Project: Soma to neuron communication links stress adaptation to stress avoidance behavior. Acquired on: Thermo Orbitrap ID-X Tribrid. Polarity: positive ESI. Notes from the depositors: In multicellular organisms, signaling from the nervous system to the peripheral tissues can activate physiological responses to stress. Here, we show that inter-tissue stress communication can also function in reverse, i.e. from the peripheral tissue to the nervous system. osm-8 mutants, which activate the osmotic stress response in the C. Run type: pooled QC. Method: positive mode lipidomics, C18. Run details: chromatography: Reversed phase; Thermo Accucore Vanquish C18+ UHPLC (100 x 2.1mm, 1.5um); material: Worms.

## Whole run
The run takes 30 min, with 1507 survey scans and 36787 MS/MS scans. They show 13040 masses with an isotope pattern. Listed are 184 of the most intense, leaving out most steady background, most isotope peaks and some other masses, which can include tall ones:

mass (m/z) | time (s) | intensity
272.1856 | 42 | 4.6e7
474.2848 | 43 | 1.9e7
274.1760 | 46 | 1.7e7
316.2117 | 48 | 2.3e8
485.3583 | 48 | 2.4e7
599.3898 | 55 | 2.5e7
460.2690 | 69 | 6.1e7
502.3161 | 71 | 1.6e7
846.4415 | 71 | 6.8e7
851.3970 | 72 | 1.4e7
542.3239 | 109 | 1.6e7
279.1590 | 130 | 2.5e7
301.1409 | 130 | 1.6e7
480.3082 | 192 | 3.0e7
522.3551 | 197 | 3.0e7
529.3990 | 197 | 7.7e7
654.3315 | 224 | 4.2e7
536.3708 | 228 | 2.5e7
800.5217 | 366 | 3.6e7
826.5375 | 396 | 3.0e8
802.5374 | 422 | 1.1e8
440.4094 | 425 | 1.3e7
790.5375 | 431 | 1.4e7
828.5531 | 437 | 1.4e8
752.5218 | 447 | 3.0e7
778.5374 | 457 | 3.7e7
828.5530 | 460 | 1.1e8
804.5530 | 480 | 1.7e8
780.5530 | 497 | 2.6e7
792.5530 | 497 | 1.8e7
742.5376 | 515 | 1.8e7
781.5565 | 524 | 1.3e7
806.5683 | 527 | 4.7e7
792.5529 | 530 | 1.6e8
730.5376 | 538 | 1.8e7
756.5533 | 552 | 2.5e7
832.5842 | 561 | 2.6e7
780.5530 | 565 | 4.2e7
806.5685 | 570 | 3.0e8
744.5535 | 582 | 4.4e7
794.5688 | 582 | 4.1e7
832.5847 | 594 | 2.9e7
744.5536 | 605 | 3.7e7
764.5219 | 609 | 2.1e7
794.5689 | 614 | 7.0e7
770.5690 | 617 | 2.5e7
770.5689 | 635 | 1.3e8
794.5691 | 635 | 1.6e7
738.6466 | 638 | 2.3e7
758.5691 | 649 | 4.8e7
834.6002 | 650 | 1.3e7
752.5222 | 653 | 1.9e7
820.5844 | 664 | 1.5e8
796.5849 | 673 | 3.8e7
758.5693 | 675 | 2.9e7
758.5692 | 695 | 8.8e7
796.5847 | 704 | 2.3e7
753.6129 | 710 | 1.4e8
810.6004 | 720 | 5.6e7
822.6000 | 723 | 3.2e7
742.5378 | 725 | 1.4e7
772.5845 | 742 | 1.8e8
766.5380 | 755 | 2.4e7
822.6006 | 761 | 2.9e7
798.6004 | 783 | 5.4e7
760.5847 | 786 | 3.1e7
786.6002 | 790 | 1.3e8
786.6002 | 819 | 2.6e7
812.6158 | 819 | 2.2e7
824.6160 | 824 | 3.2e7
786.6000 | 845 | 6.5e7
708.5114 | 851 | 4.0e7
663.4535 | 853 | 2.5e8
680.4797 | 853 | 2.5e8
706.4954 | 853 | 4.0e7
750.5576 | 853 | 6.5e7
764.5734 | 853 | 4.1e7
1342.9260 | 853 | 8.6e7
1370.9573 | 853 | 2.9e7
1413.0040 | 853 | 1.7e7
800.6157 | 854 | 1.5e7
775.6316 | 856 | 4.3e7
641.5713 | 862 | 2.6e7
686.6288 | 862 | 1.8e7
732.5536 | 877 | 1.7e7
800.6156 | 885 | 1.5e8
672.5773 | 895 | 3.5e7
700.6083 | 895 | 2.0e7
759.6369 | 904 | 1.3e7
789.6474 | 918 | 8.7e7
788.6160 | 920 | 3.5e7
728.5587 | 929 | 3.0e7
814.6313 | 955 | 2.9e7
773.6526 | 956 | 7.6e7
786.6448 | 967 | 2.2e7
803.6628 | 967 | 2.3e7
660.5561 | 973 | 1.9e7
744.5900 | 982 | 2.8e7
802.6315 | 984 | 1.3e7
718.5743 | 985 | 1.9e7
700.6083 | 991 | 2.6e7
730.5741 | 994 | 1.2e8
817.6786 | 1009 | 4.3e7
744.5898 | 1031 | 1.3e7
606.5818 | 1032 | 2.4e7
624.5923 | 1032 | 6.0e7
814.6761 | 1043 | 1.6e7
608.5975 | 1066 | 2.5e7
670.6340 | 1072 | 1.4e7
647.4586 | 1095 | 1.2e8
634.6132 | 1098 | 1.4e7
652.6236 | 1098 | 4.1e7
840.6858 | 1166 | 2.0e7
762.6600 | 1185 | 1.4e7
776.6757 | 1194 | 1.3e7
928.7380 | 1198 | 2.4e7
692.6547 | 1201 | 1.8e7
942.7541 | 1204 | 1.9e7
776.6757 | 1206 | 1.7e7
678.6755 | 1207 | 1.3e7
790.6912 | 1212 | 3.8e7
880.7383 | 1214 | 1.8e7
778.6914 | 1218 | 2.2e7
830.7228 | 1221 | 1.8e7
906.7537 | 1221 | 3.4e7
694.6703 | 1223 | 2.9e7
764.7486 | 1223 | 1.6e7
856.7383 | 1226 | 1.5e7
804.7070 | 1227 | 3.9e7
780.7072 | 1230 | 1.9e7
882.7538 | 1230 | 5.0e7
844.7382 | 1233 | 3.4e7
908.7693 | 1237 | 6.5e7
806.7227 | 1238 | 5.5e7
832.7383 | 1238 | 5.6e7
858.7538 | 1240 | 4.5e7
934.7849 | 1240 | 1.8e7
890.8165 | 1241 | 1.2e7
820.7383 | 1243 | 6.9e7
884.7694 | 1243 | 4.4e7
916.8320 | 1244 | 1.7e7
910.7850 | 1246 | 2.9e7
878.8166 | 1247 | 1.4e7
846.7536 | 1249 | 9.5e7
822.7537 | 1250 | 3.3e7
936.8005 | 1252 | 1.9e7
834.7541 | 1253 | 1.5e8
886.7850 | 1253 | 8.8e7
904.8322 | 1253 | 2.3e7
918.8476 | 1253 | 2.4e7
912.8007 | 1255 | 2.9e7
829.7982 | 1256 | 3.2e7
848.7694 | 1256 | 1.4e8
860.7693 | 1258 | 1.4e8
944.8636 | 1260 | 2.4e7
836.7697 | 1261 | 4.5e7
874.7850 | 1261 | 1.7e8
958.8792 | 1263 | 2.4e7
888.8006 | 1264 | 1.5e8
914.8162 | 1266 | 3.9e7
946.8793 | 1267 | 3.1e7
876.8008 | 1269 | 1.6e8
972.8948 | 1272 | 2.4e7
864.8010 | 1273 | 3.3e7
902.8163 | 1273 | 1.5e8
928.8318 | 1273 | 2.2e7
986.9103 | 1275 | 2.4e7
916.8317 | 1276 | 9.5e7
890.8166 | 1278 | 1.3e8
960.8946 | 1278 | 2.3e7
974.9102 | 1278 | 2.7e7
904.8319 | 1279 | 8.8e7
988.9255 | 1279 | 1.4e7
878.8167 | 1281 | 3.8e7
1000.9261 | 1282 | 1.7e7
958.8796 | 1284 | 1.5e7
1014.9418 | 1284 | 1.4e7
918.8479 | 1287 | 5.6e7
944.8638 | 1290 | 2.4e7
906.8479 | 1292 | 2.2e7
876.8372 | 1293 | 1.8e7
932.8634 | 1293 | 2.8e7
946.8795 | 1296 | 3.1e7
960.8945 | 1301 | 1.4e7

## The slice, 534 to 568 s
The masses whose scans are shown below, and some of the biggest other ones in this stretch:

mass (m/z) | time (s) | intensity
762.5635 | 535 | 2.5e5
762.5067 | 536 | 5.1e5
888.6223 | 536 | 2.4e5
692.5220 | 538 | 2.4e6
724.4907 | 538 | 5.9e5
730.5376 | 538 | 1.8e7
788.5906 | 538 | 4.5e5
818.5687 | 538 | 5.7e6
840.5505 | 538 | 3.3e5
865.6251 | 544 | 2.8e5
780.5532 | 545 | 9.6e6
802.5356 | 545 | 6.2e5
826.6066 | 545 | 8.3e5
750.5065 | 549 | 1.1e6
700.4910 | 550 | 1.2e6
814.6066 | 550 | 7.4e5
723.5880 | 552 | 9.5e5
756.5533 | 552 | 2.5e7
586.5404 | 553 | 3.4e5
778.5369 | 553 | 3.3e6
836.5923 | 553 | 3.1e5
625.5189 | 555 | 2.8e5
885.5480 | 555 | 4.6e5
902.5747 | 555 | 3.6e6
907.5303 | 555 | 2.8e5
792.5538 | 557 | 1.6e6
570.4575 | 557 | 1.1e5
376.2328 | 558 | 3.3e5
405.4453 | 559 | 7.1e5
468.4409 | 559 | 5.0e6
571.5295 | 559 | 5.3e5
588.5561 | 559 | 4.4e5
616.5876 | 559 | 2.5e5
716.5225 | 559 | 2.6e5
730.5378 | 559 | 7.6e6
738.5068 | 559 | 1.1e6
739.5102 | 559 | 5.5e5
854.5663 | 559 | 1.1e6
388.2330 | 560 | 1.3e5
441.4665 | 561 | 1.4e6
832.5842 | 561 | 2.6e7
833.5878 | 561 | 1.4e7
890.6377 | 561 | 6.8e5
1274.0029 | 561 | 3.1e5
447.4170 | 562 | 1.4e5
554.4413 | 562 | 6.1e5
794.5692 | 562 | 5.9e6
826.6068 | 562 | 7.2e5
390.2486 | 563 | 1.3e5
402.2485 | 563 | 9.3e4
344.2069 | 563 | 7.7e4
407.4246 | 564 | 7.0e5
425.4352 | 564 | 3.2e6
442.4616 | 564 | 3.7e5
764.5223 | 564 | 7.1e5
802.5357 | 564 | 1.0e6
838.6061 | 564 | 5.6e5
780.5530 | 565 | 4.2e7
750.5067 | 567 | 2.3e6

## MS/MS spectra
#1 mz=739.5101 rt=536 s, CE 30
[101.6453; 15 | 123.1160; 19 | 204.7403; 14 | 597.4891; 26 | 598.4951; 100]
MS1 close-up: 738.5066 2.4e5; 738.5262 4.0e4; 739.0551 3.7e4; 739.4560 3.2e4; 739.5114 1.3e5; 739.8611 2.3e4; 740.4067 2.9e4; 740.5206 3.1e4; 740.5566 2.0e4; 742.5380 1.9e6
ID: Likely the lipid PE 36:5 (C41H72NO8P, [M+H]+). What was isolated is the M+1 isotope of that ion.

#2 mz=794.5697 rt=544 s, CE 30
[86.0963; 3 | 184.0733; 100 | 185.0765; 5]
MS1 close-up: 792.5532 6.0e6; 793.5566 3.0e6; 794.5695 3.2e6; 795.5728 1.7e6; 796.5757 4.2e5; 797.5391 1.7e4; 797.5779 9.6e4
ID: Composition C45H81NO8P+; not identified further. Likely class: Glycerophospholipids.
Peak assignments:
184.0733 C5H15NO4P+

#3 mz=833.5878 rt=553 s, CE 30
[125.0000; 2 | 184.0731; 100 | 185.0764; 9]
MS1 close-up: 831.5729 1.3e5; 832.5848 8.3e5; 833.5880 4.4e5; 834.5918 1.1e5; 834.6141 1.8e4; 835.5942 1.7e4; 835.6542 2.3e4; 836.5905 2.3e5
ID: Lipid PC 40:7 (C48H82NO8P, [M+H]+); chains and positions are not fixed. What was isolated is the M+1 isotope of that ion.

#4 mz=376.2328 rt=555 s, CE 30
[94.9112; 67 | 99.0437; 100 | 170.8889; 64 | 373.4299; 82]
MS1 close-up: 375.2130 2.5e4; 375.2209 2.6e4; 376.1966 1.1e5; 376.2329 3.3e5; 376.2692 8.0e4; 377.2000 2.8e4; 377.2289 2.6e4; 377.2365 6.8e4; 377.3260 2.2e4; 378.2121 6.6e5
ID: Best ion formula, uncertain: C18H34NO7+. This scan alone may not settle the call. Much of the strong signal is not assigned to this ion.

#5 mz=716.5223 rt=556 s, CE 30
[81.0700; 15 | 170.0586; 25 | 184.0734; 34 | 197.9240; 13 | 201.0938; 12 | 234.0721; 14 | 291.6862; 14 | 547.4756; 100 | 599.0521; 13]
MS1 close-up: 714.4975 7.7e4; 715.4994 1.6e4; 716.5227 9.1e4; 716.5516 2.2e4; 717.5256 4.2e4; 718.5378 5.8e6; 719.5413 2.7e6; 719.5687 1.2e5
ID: Composition C39H75NO8P+; not identified further.

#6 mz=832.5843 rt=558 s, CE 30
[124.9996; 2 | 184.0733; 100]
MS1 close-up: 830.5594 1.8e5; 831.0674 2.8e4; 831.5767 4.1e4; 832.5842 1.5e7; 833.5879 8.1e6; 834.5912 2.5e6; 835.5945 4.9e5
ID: Ion C48H83NO8P+, likely [M+H]+ of C48H82NO8P; structure open. Likely class: Glycerophospholipids.
Peak assignments:
184.0733 C5H15NO4P+

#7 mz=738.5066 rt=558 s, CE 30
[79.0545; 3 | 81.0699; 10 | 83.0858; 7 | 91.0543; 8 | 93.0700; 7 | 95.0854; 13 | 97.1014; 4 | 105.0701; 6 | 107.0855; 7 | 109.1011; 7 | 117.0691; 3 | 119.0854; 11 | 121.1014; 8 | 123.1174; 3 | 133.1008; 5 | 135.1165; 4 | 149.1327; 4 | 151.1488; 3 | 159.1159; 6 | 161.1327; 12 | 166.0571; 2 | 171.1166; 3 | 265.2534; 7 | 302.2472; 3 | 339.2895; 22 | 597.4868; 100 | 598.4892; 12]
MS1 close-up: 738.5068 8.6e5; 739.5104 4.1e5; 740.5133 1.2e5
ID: Lipid: PE 36:5 (C41H72NO8P, [M+H]+).
Peak assignments:
597.4868 C39H65O4+
339.2895 C21H39O3+
161.1327 C12H17+
159.1159 C12H15+
135.1165 C10H15+
133.1008 C10H13+
121.1014 C9H13+
119.0854 C9H11+
109.1011 C8H13+
107.0855 C8H11+
105.0701 C8H9+
95.0854 C7H11+
93.0700 C7H9+
91.0543 C7H7+
83.0858 C6H11+
81.0699 C6H9+

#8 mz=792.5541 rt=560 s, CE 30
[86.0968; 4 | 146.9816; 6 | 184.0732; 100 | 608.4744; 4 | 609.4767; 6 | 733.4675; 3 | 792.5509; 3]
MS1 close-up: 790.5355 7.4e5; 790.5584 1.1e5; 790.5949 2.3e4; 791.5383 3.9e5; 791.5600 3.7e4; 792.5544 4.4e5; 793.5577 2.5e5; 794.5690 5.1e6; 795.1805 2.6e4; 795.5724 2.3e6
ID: Best ion formula, uncertain: C45H79NO8P+.
Peak assignments:
792.5509 C45H79NO8P+ (precursor)
184.0732 C5H15NO4P+
86.0968 C5H12N+

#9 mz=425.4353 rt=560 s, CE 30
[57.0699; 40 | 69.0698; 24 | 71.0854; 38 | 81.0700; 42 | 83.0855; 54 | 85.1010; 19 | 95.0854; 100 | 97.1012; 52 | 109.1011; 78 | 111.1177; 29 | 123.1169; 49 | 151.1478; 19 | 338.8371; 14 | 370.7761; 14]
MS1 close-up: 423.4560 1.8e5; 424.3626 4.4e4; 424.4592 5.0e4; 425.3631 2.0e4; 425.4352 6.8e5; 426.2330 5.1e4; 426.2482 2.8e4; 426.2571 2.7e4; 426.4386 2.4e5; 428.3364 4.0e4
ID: Ion C28H57O2+, likely [M+H]+ of C28H56O2; structure open. Likely class: Fatty Acyls.
Chance of each structure for C28H56O2 [M+H]+:
octacos-11-ene-1,28-diol, OCCCCCCCCCCC=CCCCCCCCCCCCCCCCCO, p=5%
16-hydroxy-26-methylheptacosan-2-one, CC(=O)CCCCCCCCCCCCCC(O)CCCCCCCCCC(C)C, p=4%
octacos-10-ene-1,12-diol, CCCCCCCCCCCCCCCCC(O)C=CCCCCCCCCCO, p=4%
5-hydroxyoctacosan-9-one, CCCCCCCCCCCCCCCCCCCC(=O)CCCC(O)CCCC, p=3%
other, p=84%
Peak assignments:
151.1478 C11H19+
123.1169 C9H15+
109.1011 C8H13+
97.1012 C7H13+
95.0854 C7H11+
85.1010 C6H13+
83.0855 C6H11+
81.0700 C6H9+
71.0854 C5H11+
69.0698 C5H9+
57.0699 C4H9+

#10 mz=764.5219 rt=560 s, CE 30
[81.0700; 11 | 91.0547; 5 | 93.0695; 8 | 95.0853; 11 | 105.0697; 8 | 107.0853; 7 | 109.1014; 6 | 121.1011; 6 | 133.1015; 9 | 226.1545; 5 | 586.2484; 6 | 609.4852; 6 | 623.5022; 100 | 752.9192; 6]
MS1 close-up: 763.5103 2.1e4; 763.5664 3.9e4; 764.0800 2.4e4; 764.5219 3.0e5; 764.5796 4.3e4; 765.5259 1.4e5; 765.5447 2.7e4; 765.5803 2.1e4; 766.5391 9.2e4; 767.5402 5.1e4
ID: Lipid: PE 38:6 (C43H74NO8P, [M+H]+).
Peak assignments:
623.5022 C41H67O4+
133.1015 C10H13+
121.1011 C9H13+
109.1014 C8H13+
107.0853 C8H11+
105.0697 C8H9+
95.0853 C7H11+
93.0695 C7H9+
91.0547 C7H7+
81.0700 C6H9+

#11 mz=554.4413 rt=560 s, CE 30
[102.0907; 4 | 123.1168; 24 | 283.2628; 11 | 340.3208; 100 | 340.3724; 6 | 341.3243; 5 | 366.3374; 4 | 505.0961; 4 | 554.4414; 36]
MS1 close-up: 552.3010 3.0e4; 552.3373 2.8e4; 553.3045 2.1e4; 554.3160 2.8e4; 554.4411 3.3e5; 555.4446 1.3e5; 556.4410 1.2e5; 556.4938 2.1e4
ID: Composition C32H60NO6+; not identified further. Likely class: Fatty Acyls.
Peak assignments:
554.4414 C32H60NO6+ (precursor)
340.3208 C21H42NO2+
283.2628 C18H35O2+
123.1168 C9H15+
102.0907 C5H12NO+

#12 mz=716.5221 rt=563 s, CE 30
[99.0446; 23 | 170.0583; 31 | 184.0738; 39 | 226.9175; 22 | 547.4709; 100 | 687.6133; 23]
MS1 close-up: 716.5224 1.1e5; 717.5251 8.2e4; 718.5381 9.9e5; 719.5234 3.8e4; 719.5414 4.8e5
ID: Composition C39H75NO8P+; not identified further. Likely class: Glycerophospholipids.
Peak assignments:
547.4709 C35H63O4+
184.0738 C5H15NO4P+
170.0583 C4H13NO4P+
99.0446 C5H7O2+

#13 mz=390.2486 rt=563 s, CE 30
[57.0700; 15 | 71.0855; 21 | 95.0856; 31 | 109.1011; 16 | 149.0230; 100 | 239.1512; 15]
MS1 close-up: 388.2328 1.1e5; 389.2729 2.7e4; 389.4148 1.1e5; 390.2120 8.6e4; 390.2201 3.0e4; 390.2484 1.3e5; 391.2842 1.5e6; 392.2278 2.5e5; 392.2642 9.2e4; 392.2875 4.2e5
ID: Fragments with one fitting formula: 109.1011 C8H13+, 95.0856 C7H11+, 71.0855 C5H11+, 57.0700 C4H9+.

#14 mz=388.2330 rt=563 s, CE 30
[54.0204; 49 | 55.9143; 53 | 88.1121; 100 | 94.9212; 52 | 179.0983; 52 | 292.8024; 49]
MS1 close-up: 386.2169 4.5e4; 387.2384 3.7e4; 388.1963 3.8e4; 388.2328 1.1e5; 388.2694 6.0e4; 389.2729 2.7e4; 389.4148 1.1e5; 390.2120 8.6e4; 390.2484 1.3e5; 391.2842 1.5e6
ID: Best ion formula, uncertain: C19H34NO7+. This ion alone may not settle the call. Much of the strong signal is not assigned to this ion.

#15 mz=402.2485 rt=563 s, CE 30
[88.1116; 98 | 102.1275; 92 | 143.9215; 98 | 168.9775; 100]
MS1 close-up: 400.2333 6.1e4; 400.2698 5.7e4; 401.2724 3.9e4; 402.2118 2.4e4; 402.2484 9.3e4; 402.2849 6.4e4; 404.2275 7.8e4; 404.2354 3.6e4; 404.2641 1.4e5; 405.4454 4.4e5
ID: Best ion formula, uncertain: C20H36NO7+. This ion alone may not settle the call.

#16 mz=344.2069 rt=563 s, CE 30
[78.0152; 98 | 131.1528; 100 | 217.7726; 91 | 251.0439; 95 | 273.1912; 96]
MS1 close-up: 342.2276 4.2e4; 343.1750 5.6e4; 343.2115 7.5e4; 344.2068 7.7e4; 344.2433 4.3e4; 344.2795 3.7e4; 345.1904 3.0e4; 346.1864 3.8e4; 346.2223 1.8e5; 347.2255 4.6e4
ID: Best ion formula, uncertain: C17H30NO6+. This ion alone may not settle the call. Much of the strong signal is not assigned to this ion. The spectrum may be mixed.

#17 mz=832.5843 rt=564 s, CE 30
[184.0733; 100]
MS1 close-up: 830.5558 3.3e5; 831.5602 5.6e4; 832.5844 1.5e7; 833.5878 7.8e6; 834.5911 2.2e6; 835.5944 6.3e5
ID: Ion C48H83NO8P+, likely [M+H]+ of C48H82NO8P; structure open. Likely class: Glycerophospholipids.
Peak assignments:
184.0733 C5H15NO4P+

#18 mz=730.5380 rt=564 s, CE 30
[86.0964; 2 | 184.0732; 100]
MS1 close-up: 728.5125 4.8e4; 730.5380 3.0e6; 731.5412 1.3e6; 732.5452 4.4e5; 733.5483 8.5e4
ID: Composition C40H77NO8P+; not identified further. Likely class: Glycerophospholipids.
Peak assignments:
184.0732 C5H15NO4P+

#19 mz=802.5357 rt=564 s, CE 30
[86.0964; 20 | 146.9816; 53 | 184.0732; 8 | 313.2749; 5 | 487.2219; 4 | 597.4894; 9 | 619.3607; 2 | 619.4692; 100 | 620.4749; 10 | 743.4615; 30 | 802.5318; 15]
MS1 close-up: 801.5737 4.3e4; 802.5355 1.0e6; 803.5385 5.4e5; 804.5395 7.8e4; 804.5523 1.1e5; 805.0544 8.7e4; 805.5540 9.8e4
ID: Ion C44H78NNaO8P+, likely [M+Na]+ of C44H78NO8P; structure open. Likely class: Glycerophospholipids.
Peak assignments:
802.5318 C44H78NNaO8P+ (precursor)
743.4615 C41H69NaO8P+
487.2219 C25H37NaO6P+
146.9816 C2H5NaO4P+
86.0964 C5H12N+

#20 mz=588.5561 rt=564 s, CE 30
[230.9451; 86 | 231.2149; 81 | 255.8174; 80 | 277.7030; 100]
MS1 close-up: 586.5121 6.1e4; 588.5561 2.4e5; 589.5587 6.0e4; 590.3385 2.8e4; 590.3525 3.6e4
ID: Likely inorganic or metal-containing ion.

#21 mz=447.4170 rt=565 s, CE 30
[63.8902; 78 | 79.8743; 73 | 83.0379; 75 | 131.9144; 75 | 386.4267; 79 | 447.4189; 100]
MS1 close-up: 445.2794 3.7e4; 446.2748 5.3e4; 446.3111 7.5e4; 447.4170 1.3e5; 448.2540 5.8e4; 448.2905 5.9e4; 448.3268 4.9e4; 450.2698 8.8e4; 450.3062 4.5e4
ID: Comes out with scan 9, and together they fit one molecule, C28H56O2, as [M+H]+ there and [M+Na]+ here. So this ion is probably C28H56NaO2+.

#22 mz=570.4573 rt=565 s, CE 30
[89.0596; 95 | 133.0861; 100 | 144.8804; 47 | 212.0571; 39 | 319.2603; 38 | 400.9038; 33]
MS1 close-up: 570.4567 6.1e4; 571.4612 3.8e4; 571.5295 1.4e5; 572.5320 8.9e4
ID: Ion C29H64NO9+, likely [M+NH4]+ of C29H60O9; structure open. Likely class: Organooxygen compounds. This scan alone may not settle the call.
Chance of each structure for C29H60O9 [M+NH4]+:
CCCCCCCCCCCCCOCCOCCOCCOCCOCCOCCOCCOCCO, p=29%
CC(C)CCCCCCCCCCOCCOCCOCCOCCOCCOCCOCCOCCO, p=4%
CCCCCCCCCCCCOCC(C)OCCOCCOCCOCCOCCOCCOCCO, p=3%
other, p=64%
Peak assignments:
133.0861 C6H13O3+
89.0596 C4H9O2+

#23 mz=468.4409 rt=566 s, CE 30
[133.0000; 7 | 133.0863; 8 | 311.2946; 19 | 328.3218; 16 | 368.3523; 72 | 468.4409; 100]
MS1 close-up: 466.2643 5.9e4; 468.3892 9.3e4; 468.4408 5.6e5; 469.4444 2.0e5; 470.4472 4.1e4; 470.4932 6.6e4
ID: Best ion formula, uncertain: C29H58NO3+. This scan alone may not settle the call.
Chance of each structure for C29H57NO3 [M+H]+:
CCCCCCCCCCCCCCCCCC(=O)OCCN1C(C)(C)CC(O)CC1(C)C, p=21%
CCCCCCCCCCCCCCCCCCOC(=O)CN1C(C)(C)CC(O)CC1(C)C, p=3%
other, p=76%
Peak assignments:
468.4409 C29H58NO3+ (precursor)
368.3523 C23H46NO2+
311.2946 C20H39O2+

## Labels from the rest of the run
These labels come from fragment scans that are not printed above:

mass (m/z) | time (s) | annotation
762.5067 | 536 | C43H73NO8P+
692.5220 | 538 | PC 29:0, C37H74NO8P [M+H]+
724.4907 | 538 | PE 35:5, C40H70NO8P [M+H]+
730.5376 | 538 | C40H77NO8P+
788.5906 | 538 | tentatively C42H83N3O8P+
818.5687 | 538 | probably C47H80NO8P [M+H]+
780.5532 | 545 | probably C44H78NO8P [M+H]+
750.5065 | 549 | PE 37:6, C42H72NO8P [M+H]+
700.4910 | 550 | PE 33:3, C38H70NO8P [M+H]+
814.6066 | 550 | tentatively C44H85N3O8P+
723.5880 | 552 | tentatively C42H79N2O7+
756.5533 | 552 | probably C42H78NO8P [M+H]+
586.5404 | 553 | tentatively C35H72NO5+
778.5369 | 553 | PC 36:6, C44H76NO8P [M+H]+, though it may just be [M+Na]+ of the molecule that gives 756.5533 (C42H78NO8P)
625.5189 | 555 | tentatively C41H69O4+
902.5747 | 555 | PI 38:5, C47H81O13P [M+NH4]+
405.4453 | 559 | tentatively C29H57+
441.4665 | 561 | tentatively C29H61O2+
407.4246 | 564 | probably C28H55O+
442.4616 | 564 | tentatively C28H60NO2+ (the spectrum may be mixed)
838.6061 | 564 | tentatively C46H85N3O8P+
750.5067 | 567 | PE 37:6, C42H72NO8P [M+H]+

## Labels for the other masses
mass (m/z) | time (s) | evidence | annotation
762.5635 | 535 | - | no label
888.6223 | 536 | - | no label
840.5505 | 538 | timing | probably [M+Na]+ of the molecule that gives 818.5687 (C47H80NO8P)
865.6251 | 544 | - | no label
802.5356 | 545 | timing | probably [M+Na]+ of the molecule that gives 780.5532 (C44H78NO8P)
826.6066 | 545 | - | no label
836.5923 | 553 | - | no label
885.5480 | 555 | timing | probably [M+H]+ of the molecule that gives 902.5747 (PI 38:5)
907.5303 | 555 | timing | probably [M+Na]+ of the molecule that gives 902.5747 (PI 38:5)
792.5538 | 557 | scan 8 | tentatively C45H79NO8P+
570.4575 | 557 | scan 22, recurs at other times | probably C29H60O9 [M+NH4]+ (perhaps background, or a peak's tail)
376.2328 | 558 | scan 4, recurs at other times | tentatively C18H34NO7+ (the spectrum may be mixed) (perhaps background, or a peak's tail)
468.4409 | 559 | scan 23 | tentatively C29H58NO3+
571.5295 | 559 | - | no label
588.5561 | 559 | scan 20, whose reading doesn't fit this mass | no label
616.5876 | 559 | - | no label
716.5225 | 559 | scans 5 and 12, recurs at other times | probably C39H75NO8P+ (perhaps background, or a peak's tail)
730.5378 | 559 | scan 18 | C40H77NO8P+
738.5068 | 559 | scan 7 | PE 36:5, C41H72NO8P [M+H]+
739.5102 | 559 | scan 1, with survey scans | probably an isotope peak of 738.5068
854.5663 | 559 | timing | probably [M+Na]+ of the molecule that gives 832.5842 (C48H82NO8P)
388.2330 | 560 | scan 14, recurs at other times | tentatively C19H34NO7+ (the spectrum may be mixed) (perhaps background, or a peak's tail)
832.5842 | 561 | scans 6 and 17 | probably C48H82NO8P [M+H]+
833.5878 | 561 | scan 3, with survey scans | probably an isotope peak of 832.5842
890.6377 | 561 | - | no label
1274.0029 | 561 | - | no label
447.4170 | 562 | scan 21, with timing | probably [M+Na]+ of the molecule that gives 425.4352 (C28H56O2)
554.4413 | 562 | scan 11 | C32H60NO6+
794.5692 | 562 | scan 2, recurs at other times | C45H81NO8P+ (perhaps background, or a peak's tail)
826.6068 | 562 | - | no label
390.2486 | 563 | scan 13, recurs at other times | no label (perhaps background, or a peak's tail)
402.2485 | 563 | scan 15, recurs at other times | tentatively C20H36NO7+ (perhaps background, or a peak's tail)
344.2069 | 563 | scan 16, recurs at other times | tentatively C17H30NO6+ (the spectrum may be mixed) (perhaps background, or a peak's tail)
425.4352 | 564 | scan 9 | probably C28H56O2 [M+H]+
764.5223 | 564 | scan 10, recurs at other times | PE 38:6, C43H74NO8P [M+H]+ (perhaps background, or a peak's tail)
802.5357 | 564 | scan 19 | probably C44H78NO8P [M+Na]+
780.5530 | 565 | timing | probably [M+H]+ of the molecule that gives 802.5357 (C44H78NO8P)

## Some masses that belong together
- At 538 s, 2 masses probably come from one molecule, C47H80NO8P: 818.5687 [M+H]+ and 840.5505 [M+Na]+.
- At 545 s, 2 masses probably come from one molecule, C44H78NO8P: 780.5532 [M+H]+ and 802.5356 [M+Na]+.
- At 555 s, 3 masses probably come from one molecule, PI 38:5 (C47H81O13P): 902.5747 [M+NH4]+, 885.5480 [M+H]+ and 907.5303 [M+Na]+.
- At 561 s, 2 masses probably come from one molecule, C48H82NO8P: 832.5842 [M+H]+ and 854.5663 [M+Na]+.
- At 564 s, 2 masses probably come from one molecule, C28H56O2: 425.4352 [M+H]+ and 447.4170 [M+Na]+.
- At 564 s, 2 masses probably come from one molecule, C44H78NO8P: 802.5357 [M+Na]+ and 780.5530 [M+H]+.